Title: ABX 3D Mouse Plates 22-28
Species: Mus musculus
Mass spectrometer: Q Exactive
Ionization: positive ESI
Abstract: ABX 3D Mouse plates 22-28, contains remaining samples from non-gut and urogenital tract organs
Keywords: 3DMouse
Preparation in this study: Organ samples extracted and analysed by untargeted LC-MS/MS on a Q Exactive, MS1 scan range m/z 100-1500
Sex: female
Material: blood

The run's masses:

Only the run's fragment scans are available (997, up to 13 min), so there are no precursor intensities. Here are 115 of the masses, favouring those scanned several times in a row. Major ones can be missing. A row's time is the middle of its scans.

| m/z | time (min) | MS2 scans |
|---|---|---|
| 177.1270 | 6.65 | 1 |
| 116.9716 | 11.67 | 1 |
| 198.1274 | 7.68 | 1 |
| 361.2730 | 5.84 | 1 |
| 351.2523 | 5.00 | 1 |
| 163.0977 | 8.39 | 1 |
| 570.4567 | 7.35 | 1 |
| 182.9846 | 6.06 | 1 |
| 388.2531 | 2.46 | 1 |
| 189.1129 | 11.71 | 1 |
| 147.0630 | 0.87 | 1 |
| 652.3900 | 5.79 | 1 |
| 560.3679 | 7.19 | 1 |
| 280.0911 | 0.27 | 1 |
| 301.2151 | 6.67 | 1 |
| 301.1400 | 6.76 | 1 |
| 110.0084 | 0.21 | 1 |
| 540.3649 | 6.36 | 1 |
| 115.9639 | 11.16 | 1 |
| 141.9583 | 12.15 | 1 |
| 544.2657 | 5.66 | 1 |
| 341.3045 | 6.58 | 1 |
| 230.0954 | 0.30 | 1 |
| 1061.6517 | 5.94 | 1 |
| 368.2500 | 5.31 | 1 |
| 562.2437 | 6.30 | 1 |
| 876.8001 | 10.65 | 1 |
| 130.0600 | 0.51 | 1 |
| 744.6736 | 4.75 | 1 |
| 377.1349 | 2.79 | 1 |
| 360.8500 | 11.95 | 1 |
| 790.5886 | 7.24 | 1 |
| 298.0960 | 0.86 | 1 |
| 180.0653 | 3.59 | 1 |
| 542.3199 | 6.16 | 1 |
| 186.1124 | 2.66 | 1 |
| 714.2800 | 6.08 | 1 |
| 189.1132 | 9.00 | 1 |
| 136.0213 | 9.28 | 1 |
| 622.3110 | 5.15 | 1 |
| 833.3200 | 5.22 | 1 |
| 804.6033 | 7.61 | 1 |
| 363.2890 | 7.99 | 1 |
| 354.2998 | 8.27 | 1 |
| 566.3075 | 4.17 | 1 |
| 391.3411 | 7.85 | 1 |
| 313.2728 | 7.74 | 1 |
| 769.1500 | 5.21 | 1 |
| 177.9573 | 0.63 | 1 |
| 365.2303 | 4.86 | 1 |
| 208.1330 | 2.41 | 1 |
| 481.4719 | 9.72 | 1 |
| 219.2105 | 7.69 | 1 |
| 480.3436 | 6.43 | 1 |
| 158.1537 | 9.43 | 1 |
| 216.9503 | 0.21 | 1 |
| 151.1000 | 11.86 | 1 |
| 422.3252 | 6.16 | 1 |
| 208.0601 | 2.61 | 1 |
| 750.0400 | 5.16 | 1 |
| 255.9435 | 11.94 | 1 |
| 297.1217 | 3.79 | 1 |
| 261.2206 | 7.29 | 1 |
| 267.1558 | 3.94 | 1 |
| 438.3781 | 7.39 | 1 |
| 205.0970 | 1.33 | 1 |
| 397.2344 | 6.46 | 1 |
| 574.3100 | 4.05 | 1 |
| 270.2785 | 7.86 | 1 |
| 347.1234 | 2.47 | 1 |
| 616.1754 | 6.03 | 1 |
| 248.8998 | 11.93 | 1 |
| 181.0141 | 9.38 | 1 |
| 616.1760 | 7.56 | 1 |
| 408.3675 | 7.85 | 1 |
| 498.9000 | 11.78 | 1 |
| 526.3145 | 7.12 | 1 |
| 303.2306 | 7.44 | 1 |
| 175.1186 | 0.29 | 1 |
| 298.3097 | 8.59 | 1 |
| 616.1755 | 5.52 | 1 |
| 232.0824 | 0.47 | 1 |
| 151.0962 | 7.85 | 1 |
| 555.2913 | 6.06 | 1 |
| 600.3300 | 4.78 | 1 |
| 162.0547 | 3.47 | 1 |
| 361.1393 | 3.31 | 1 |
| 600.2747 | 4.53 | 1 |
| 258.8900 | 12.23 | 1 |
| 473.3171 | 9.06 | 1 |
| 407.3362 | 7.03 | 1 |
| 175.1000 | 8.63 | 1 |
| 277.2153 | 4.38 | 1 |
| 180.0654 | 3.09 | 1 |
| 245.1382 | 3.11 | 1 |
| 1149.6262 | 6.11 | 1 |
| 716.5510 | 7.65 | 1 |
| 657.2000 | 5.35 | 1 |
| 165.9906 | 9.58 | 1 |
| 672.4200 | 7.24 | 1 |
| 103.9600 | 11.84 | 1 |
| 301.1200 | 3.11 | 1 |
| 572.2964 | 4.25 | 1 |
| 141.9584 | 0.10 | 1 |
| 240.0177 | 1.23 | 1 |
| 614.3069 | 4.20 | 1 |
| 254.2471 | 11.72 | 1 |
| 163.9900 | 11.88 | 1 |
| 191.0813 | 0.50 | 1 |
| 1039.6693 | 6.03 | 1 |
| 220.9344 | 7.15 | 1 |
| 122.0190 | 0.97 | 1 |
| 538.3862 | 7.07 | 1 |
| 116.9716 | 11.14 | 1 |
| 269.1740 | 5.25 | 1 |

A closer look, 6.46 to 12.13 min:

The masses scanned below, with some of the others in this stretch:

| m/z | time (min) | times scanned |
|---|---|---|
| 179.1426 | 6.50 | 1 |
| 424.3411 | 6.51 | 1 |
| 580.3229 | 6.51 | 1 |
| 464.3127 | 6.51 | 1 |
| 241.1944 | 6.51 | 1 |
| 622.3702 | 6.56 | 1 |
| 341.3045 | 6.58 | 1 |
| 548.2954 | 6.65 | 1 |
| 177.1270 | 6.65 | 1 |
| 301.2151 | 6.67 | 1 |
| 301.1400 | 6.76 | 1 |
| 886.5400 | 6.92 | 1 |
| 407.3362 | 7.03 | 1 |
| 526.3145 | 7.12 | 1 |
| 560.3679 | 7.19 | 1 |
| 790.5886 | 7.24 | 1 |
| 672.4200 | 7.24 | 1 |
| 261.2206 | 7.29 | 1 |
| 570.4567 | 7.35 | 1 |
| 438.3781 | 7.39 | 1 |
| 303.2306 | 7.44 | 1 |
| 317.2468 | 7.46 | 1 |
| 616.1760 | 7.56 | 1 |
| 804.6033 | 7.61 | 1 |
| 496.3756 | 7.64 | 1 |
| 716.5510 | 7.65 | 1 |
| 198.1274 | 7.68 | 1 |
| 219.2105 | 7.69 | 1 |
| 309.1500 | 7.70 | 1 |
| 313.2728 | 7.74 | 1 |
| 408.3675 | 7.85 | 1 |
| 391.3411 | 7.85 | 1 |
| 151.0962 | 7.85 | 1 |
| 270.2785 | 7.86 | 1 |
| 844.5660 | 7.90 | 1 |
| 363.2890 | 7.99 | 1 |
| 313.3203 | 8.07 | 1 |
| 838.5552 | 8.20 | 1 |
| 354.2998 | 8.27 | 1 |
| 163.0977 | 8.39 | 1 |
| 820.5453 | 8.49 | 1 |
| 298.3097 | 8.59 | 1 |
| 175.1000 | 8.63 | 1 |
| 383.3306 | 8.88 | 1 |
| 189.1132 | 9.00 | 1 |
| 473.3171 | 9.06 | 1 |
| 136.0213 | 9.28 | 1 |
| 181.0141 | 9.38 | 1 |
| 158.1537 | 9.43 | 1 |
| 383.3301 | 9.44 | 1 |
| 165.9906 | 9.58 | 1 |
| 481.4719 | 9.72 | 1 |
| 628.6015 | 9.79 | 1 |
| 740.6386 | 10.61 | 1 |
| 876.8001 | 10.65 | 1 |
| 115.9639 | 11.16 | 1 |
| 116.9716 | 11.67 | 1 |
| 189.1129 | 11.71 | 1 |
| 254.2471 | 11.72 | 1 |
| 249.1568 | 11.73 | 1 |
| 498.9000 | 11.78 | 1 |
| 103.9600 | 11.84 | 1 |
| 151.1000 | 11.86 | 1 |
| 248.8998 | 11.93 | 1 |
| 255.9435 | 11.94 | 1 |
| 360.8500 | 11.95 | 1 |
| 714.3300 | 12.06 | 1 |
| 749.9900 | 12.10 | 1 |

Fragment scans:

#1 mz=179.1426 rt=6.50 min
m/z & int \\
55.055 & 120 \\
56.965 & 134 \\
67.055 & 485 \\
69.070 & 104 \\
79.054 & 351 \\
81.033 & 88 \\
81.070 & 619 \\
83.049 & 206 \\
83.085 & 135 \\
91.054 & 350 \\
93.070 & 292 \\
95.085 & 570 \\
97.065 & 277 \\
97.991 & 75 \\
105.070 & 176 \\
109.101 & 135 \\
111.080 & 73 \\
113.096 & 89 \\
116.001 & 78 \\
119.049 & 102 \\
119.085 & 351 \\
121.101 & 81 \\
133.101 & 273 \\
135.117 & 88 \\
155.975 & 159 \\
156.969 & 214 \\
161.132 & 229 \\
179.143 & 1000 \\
Ion formula C12H19O+; adduct and structure open. Estimated probability 0.99.
Assigned peaks:
  m/z 179.143 C12H19O+ (precursor)
  m/z 161.132 C12H17+ loss of H2O
  m/z 135.117 C10H15+ loss of C2H4O
  m/z 133.101 C10H13+ loss of C2H6O
  m/z 121.101 C9H13+ loss of C3H6O
  m/z 119.085 C9H11+ loss of C3H8O
  m/z 113.096 C7H13O+ loss of C5H6
  m/z 111.080 C7H11O+ loss of C5H8
  m/z 109.101 C8H13+ loss of C4H6O
  m/z 105.070 C8H9+ loss of C4H10O
  m/z 97.065 C6H9O+ loss of C6H10
  m/z 95.085 C7H11+ loss of C5H8O
  m/z 93.070 C7H9+ loss of C5H10O
  m/z 91.054 C7H7+ loss of C5H12O
  m/z 83.085 C6H11+ loss of C6H8O
  m/z 83.049 C5H7O+ loss of C7H12
  m/z 81.070 C6H9+ loss of C6H10O
  m/z 81.033 C5H5O+ loss of C7H14
  m/z 79.054 C6H7+
  m/z 69.070 C5H9+
  m/z 67.055 C5H7+
  m/z 55.055 C4H7+

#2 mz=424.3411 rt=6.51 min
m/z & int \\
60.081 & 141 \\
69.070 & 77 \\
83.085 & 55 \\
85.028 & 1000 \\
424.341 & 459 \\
Ion formula C25H46NO4+; adduct and structure open. Estimated probability 1.00. Class: Fatty Acyls.
Assigned peaks:
  m/z 424.341 C25H46NO4+ (precursor)
  m/z 85.028 C4H5O2+
  m/z 83.085 C6H11+
  m/z 69.070 C5H9+
  m/z 60.081 C3H10N+

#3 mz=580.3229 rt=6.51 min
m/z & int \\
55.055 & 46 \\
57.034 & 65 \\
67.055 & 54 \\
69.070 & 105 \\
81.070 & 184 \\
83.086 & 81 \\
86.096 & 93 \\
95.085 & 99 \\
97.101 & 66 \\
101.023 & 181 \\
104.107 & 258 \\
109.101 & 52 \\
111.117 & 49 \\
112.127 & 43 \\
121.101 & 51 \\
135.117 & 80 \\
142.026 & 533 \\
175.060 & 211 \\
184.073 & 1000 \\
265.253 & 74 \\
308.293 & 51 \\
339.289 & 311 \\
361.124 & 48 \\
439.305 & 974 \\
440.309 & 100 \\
Ion formula C27H51NO10P+; adduct and structure open. Estimated probability 0.99. Class: Glycerophospholipids.
Assigned peaks:
  m/z 439.305 C25H43O6+
  m/z 339.289 C21H39O3+
  m/z 265.253 C18H33O+
  m/z 184.073 C5H15NO4P+
  m/z 175.060 C7H11O5+
  m/z 142.026 C2H9NO4P+
  m/z 135.117 C10H15+
  m/z 121.101 C9H13+
  m/z 111.117 C8H15+
  m/z 109.101 C8H13+
  m/z 104.107 C5H14NO+
  m/z 101.023 C4H5O3+
  m/z 97.101 C7H13+
  m/z 95.085 C7H11+
  m/z 86.096 C5H12N+
  m/z 83.086 C6H11+
  m/z 81.070 C6H9+
  m/z 69.070 C5H9+
  m/z 67.055 C5H7+
  m/z 57.034 C3H5O+
  m/z 55.055 C4H7+

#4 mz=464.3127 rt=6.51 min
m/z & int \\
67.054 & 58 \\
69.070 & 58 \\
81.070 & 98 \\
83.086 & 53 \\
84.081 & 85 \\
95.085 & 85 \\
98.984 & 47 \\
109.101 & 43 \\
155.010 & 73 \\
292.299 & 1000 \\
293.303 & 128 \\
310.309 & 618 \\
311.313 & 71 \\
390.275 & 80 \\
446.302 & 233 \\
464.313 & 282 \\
C23H47NO6P+; most likely C23H46NO6P as [M+H]+. No structure assigned. Estimated probability 0.98.
Structure candidates for C23H46NO6P [M+H]+, most likely first:
  CCCCCC=CCC=CCCCCCCCCNCCOP(=O)(O)OCC(O)CO (in silico) (0.13)
  something else (0.87)
Assigned peaks:
  m/z 464.313 C23H47NO6P+ (precursor)
  m/z 446.302 C23H45NO5P+ loss of H2O
  m/z 310.309 C20H40NO+
  m/z 292.299 C20H38N+
  m/z 155.010 C3H8O5P+
  m/z 109.101 C8H13+
  m/z 98.984 H4O4P+
  m/z 95.085 C7H11+
  m/z 84.081 C5H10N+
  m/z 83.086 C6H11+
  m/z 81.070 C6H9+
  m/z 69.070 C5H9+
  m/z 67.054 C5H7+

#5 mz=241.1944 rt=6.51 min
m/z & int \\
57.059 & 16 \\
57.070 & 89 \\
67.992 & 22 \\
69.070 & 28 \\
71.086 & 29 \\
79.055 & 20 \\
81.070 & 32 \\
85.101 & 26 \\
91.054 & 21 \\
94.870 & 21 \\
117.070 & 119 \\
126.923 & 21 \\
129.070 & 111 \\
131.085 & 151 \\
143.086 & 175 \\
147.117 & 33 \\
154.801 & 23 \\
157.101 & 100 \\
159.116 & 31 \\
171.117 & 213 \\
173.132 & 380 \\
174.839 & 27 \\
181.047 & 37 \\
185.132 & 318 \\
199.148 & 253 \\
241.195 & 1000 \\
Ion formula C18H25+; adduct and structure open. Estimated probability 0.99.
Assigned peaks:
  m/z 241.195 C18H25+ (precursor)
  m/z 199.148 C15H19+ loss of C3H6
  m/z 185.132 C14H17+ loss of C4H8
  m/z 173.132 C13H17+ loss of C5H8
  m/z 171.117 C13H15+ loss of C5H10
  m/z 159.116 C12H15+ loss of C6H10
  m/z 157.101 C12H13+ loss of C6H12
  m/z 147.117 C11H15+ loss of C7H10
  m/z 143.086 C11H11+ loss of C7H14
  m/z 131.085 C10H11+
  m/z 129.070 C10H9+
  m/z 117.070 C9H9+
  m/z 91.054 C7H7+
  m/z 85.101 C6H13+
  m/z 81.070 C6H9+
  m/z 79.055 C6H7+
  m/z 71.086 C5H11+
  m/z 69.070 C5H9+
  m/z 57.070 C4H9+

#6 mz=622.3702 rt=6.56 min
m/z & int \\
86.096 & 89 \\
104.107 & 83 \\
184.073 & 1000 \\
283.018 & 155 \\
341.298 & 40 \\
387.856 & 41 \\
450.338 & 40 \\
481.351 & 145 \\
Ion formula C30H57NO10P+; adduct and structure open. Estimated probability 0.97. Class: Glycerophospholipids.
Assigned peaks:
  m/z 481.351 C28H49O6+
  m/z 184.073 C5H15NO4P+
  m/z 104.107 C5H14NO+
  m/z 86.096 C5H12N+

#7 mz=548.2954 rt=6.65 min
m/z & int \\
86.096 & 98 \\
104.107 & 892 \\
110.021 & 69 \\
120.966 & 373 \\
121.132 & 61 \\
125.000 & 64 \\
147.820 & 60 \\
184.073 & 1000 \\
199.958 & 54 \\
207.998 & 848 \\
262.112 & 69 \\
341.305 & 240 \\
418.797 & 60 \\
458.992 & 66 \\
Ion formula C24H48NNaO9P+; adduct and structure open. Estimated probability 0.97. Class: Glycerophospholipids.
Assigned peaks:
  m/z 341.305 C21H41O3+
  m/z 207.998 C3H8NNaO6P+
  m/z 199.958 C2H3NO8P+
  m/z 110.021 C3H5NNaO2+
  m/z 104.107 C5H14NO+
  m/z 86.096 C5H12N+

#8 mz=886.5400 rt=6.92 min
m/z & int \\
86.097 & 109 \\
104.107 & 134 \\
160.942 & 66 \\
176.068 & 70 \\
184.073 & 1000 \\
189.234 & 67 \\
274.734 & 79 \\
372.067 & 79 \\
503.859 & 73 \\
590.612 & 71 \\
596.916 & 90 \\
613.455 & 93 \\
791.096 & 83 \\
Small ions: 104.107 C5H14NO+, 86.097 C5H12N+. No formula scored well. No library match.

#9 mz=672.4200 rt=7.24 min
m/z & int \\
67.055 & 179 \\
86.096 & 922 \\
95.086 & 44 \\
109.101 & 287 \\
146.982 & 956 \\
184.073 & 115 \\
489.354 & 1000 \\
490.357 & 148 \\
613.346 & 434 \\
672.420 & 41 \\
[M+Na]+ of PC 25:1;O, C33H64NO9P. Estimated probability 0.95.
Assigned peaks:
  m/z 672.420 C33H64NNaO9P+ (precursor)
  m/z 613.346 C30H55NaO9P+ loss of C3H9N
  m/z 489.354 C28H50NaO5+
  m/z 146.982 C2H5NaO4P+
  m/z 109.101 C8H13+
  m/z 95.086 C7H11+
  m/z 86.096 C5H12N+
  m/z 67.055 C5H7+

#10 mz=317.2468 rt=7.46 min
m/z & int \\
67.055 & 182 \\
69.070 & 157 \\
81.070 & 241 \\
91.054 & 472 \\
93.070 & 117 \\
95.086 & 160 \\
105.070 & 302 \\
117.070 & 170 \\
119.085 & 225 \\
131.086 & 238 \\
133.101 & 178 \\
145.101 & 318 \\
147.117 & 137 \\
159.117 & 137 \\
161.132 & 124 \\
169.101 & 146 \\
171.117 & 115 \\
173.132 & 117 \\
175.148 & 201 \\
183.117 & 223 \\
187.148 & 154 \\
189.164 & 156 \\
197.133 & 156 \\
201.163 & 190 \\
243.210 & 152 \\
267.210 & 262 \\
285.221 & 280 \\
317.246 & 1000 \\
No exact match. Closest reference: FA 20:4;O ([M+H-H2O]+ 303.2319), shifted by +14.0157 (+CH2). (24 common, 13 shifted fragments) That gives C21H33O2+. Likely change: one more CH2 (methylated form or homolog). The scaffold is a hypothesis.
Assigned peaks:
  m/z 317.246 C21H33O2+ (precursor)
  m/z 285.221 C20H29O+ loss of CH4O
  m/z 267.210 C20H27+
  m/z 243.210 C18H27+ loss of C3H6O2
  m/z 201.163 C15H21+
  m/z 189.164 C14H21+
  m/z 187.148 C14H19+
  m/z 175.148 C13H19+
  m/z 173.132 C13H17+
  m/z 171.117 C13H15+
  m/z 169.101 C13H13+
  m/z 161.132 C12H17+
  m/z 159.117 C12H15+
  m/z 147.117 C11H15+
  m/z 145.101 C11H13+
  m/z 133.101 C10H13+
  m/z 131.086 C10H11+
  m/z 119.085 C9H11+
  m/z 117.070 C9H9+
  m/z 105.070 C8H9+
  m/z 95.086 C7H11+
  m/z 93.070 C7H9+
  m/z 91.054 C7H7+
  m/z 81.070 C6H9+
  m/z 69.070 C5H9+
  m/z 67.055 C5H7+

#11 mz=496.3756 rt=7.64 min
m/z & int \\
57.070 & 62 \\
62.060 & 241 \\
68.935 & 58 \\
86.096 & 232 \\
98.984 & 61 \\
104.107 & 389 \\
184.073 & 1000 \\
Tentatively the lipid LPC O-17:0 (C25H54NO6P, [M+H]+). Estimated probability 0.57.
Assigned peaks:
  m/z 184.073 C5H15NO4P+
  m/z 104.107 C5H14NO+
  m/z 98.984 H4O4P+
  m/z 86.096 C5H12N+
  m/z 62.060 C2H8NO+
  m/z 57.070 C4H9+

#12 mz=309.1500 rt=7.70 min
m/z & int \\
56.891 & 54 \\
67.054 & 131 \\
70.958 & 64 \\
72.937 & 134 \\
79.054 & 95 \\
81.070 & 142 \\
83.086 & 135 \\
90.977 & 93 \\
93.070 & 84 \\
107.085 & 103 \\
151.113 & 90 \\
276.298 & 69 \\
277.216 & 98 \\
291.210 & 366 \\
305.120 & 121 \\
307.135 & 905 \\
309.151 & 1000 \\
Small ions: 107.085 C8H11+, 93.070 C7H9+, 83.086 C6H11+, 81.070 C6H9+, 79.054 C6H7+, 67.054 C5H7+. No formula scored well. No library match.

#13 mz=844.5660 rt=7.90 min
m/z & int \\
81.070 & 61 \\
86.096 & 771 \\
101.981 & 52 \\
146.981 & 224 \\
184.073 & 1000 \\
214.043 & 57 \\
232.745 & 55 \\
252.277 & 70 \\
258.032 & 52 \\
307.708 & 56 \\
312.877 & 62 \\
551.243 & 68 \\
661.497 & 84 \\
Small ions: 86.096 C5H12N+, 81.070 C6H9+. No formula scored well. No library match.

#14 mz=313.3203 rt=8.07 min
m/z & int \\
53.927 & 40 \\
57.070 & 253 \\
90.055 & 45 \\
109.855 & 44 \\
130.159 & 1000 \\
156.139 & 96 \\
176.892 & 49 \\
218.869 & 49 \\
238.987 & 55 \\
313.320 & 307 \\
C19H41N2O+; most likely C19H40N2O as [M+H]+. No structure assigned. Estimated probability 0.97.
Structure candidates for C19H40N2O [M+H]+, most likely first:
  1,1-dibutyl-3-decylurea, CCCCCCCCCCNC(=O)N(CCCC)CCCC (0.28)
  something else (0.72)
Assigned peaks:
  m/z 313.320 C19H41N2O+ (precursor)
  m/z 156.139 C9H18NO+
  m/z 130.159 C8H20N+
  m/z 57.070 C4H9+

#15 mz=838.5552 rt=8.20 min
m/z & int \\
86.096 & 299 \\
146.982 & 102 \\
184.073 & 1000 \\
Ion formula C46H81NO10P+; adduct and structure open. Estimated probability 0.97. Class: Glycerophospholipids.
Assigned peaks:
  m/z 184.073 C5H15NO4P+
  m/z 86.096 C5H12N+

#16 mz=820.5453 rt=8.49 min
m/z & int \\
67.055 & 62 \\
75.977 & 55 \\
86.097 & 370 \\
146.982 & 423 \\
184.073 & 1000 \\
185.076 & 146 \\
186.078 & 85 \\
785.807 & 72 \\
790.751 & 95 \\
Small ions: 86.097 C5H12N+, 67.055 C5H7+. No formula scored well. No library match.

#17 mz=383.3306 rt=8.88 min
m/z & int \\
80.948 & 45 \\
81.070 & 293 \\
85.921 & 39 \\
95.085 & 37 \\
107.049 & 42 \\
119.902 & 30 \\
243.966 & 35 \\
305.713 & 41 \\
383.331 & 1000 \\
Ion formula probably C27H43O+. A better scan would help confirm this. Estimated probability 0.70.
Structure candidates for C27H42O [M+H]+, most likely first:
  3,5-cholestadien-7-one, CC(C)CCCC(C)C1CCC2C3C(=O)C=C4C=CCCC4(C)C3CCC12C (0.23)
  something else (0.77)
Assigned peaks:
  m/z 383.331 C27H43O+ (precursor)
  m/z 107.049 C7H7O+
  m/z 95.085 C7H11+
  m/z 81.070 C6H9+

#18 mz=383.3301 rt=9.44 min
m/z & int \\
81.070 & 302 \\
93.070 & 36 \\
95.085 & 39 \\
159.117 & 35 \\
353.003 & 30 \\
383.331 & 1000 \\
Ion formula C27H43O+; adduct and structure open. Estimated probability 1.00. Class: Steroids and steroid derivatives.
Assigned peaks:
  m/z 383.331 C27H43O+ (precursor)
  m/z 159.117 C12H15+
  m/z 95.085 C7H11+
  m/z 93.070 C7H9+
  m/z 81.070 C6H9+

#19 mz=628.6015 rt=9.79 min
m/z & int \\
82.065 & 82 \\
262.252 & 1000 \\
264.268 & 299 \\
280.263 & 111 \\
Ion formula C42H78NO2+; adduct and structure open. Estimated probability 1.00.
Assigned peaks:
  m/z 280.263 C18H34NO+
  m/z 264.268 C18H34N+
  m/z 262.252 C18H32N+
  m/z 82.065 C5H8N+

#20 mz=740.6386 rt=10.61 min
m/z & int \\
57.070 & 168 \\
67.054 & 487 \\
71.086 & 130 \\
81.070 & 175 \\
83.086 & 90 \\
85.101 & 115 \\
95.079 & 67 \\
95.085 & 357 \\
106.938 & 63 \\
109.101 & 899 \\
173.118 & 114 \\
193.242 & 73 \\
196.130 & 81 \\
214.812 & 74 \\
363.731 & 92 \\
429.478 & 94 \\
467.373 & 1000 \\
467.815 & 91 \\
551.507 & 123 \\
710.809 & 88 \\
Ion formula probably C44H86NO7+.
Assigned peaks:
  m/z 467.373 C28H51O5+
  m/z 109.101 C8H13+
  m/z 95.085 C7H11+
  m/z 85.101 C6H13+
  m/z 83.086 C6H11+
  m/z 81.070 C6H9+
  m/z 71.086 C5H11+
  m/z 67.054 C5H7+
  m/z 57.070 C4H9+

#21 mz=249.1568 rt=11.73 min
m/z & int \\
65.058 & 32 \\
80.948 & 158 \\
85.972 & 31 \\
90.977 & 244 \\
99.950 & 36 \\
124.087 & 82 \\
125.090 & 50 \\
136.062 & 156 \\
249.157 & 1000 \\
Small ions: 136.062 C5H6N5+. Possible markers: 136.062 (protonated adenine). No formula scored well. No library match.

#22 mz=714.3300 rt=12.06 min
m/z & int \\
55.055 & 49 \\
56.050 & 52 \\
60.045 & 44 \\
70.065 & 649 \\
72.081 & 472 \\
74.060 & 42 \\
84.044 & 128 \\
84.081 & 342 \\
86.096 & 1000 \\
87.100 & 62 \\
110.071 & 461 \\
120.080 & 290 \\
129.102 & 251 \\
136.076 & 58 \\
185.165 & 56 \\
Small ions: 136.076 C8H10NO+, 129.102 C6H13N2O+, 120.080 C8H10N+, 110.071 C5H8N3+, 86.096 C5H12N+, 84.081 C5H10N+, 84.044 C4H6NO+, 72.081 C4H10N+, 70.065 C4H8N+, 56.050 C3H6N+. Possible markers: 120.080 (phenylalanine immonium), 110.071 (histidine immonium), 86.096 (leucine or isoleucine immonium). No formula scored well. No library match.

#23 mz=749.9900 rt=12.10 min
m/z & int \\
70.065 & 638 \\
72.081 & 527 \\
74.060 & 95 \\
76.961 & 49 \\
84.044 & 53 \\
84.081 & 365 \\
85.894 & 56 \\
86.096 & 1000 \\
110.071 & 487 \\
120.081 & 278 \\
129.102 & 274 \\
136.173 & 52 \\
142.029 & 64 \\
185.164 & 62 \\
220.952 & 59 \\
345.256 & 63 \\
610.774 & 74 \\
Small ions: 129.102 C6H13N2O+, 120.081 C8H10N+, 110.071 C5H8N3+, 86.096 C5H12N+, 84.081 C5H10N+, 84.044 C4H6NO+, 74.060 C3H8NO+, 72.081 C4H10N+, 70.065 C4H8N+. Possible markers: 120.081 (phenylalanine immonium), 110.071 (histidine immonium), 86.096 (leucine or isoleucine immonium). No formula scored well. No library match.

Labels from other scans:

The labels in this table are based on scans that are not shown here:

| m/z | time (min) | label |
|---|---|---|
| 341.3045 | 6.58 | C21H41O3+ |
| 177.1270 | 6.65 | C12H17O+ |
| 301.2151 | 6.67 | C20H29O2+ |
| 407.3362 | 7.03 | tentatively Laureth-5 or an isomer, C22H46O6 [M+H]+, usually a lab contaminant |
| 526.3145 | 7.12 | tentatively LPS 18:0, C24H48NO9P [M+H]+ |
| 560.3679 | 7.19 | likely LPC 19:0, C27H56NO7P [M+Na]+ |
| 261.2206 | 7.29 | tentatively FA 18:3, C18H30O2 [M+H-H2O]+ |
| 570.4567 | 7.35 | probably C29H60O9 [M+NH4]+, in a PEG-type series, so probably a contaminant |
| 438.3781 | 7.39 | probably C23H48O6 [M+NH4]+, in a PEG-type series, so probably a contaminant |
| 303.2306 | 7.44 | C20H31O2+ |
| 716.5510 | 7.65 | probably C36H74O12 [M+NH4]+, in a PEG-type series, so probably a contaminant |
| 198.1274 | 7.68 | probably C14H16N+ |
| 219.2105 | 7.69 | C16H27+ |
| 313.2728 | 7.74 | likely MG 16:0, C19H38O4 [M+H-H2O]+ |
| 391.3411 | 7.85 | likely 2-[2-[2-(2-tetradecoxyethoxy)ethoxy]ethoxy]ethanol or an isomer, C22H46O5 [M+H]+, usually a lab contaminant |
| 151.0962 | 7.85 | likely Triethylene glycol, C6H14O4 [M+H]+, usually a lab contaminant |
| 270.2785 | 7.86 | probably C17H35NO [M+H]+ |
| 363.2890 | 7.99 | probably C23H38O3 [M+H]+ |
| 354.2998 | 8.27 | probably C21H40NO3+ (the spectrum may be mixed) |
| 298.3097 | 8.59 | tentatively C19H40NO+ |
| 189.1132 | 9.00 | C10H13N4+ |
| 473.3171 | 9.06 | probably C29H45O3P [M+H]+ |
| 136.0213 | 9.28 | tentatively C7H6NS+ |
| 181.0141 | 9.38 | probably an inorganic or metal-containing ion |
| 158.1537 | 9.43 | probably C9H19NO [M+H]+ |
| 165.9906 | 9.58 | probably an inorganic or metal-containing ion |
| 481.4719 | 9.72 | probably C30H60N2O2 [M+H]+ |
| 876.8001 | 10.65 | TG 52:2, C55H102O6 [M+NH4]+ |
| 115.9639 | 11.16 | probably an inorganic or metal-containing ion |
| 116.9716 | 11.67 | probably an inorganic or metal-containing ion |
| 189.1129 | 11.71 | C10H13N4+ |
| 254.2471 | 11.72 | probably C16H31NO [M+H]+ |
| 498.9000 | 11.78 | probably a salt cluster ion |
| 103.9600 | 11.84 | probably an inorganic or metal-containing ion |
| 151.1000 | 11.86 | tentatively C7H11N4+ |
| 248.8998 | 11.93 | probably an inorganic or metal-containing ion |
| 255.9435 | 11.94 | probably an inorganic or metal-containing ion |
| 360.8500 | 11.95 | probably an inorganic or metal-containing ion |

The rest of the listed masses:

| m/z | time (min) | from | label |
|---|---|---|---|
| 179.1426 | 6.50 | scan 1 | C12H19O+ |
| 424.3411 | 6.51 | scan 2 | C25H46NO4+ |
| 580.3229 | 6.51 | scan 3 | C27H51NO10P+ |
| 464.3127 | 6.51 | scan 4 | probably C23H46NO6P [M+H]+ |
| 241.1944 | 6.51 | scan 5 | C18H25+ |
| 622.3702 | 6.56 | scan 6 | C30H57NO10P+ |
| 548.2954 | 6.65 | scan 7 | C24H48NNaO9P+ |
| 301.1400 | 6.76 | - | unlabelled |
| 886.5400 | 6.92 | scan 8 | unlabelled |
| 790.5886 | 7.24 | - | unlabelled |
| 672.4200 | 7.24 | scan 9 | PC 25:1;O, C33H64NO9P [M+Na]+ |
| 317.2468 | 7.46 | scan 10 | C21H33O2+ |
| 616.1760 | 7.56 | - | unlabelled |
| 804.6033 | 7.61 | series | likely a PEG-type polymer or detergent, in a series 44.026 Da apart in neutral mass |
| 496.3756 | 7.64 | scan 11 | tentatively LPC O-17:0, C25H54NO6P [M+H]+ |
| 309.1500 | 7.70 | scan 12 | unlabelled |
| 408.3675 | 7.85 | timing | probably [M+NH4]+ of the molecule that gives 391.3411 (C22H46O5), usually a lab contaminant |
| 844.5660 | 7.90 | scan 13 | unlabelled |
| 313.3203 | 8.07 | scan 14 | probably C19H40N2O [M+H]+ |
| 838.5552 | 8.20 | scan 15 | C46H81NO10P+ |
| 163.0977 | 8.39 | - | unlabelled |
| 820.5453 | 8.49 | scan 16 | unlabelled |
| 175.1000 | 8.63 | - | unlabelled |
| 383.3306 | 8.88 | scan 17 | tentatively C27H43O+ |
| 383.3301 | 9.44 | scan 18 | C27H43O+ |
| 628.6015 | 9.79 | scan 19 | C42H78NO2+ |
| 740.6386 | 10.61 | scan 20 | tentatively C44H86NO7+ |
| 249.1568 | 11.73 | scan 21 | unlabelled |
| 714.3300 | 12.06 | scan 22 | unlabelled |
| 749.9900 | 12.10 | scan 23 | unlabelled |

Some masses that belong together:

- At 7.85 min, 2 masses probably come from one molecule, likely 2-[2-[2-(2-tetradecoxyethoxy)ethoxy]ethoxy]ethanol or an isomer (C22H46O5), usually a lab contaminant: 391.3411 [M+H]+ and 408.3675 [M+NH4]+.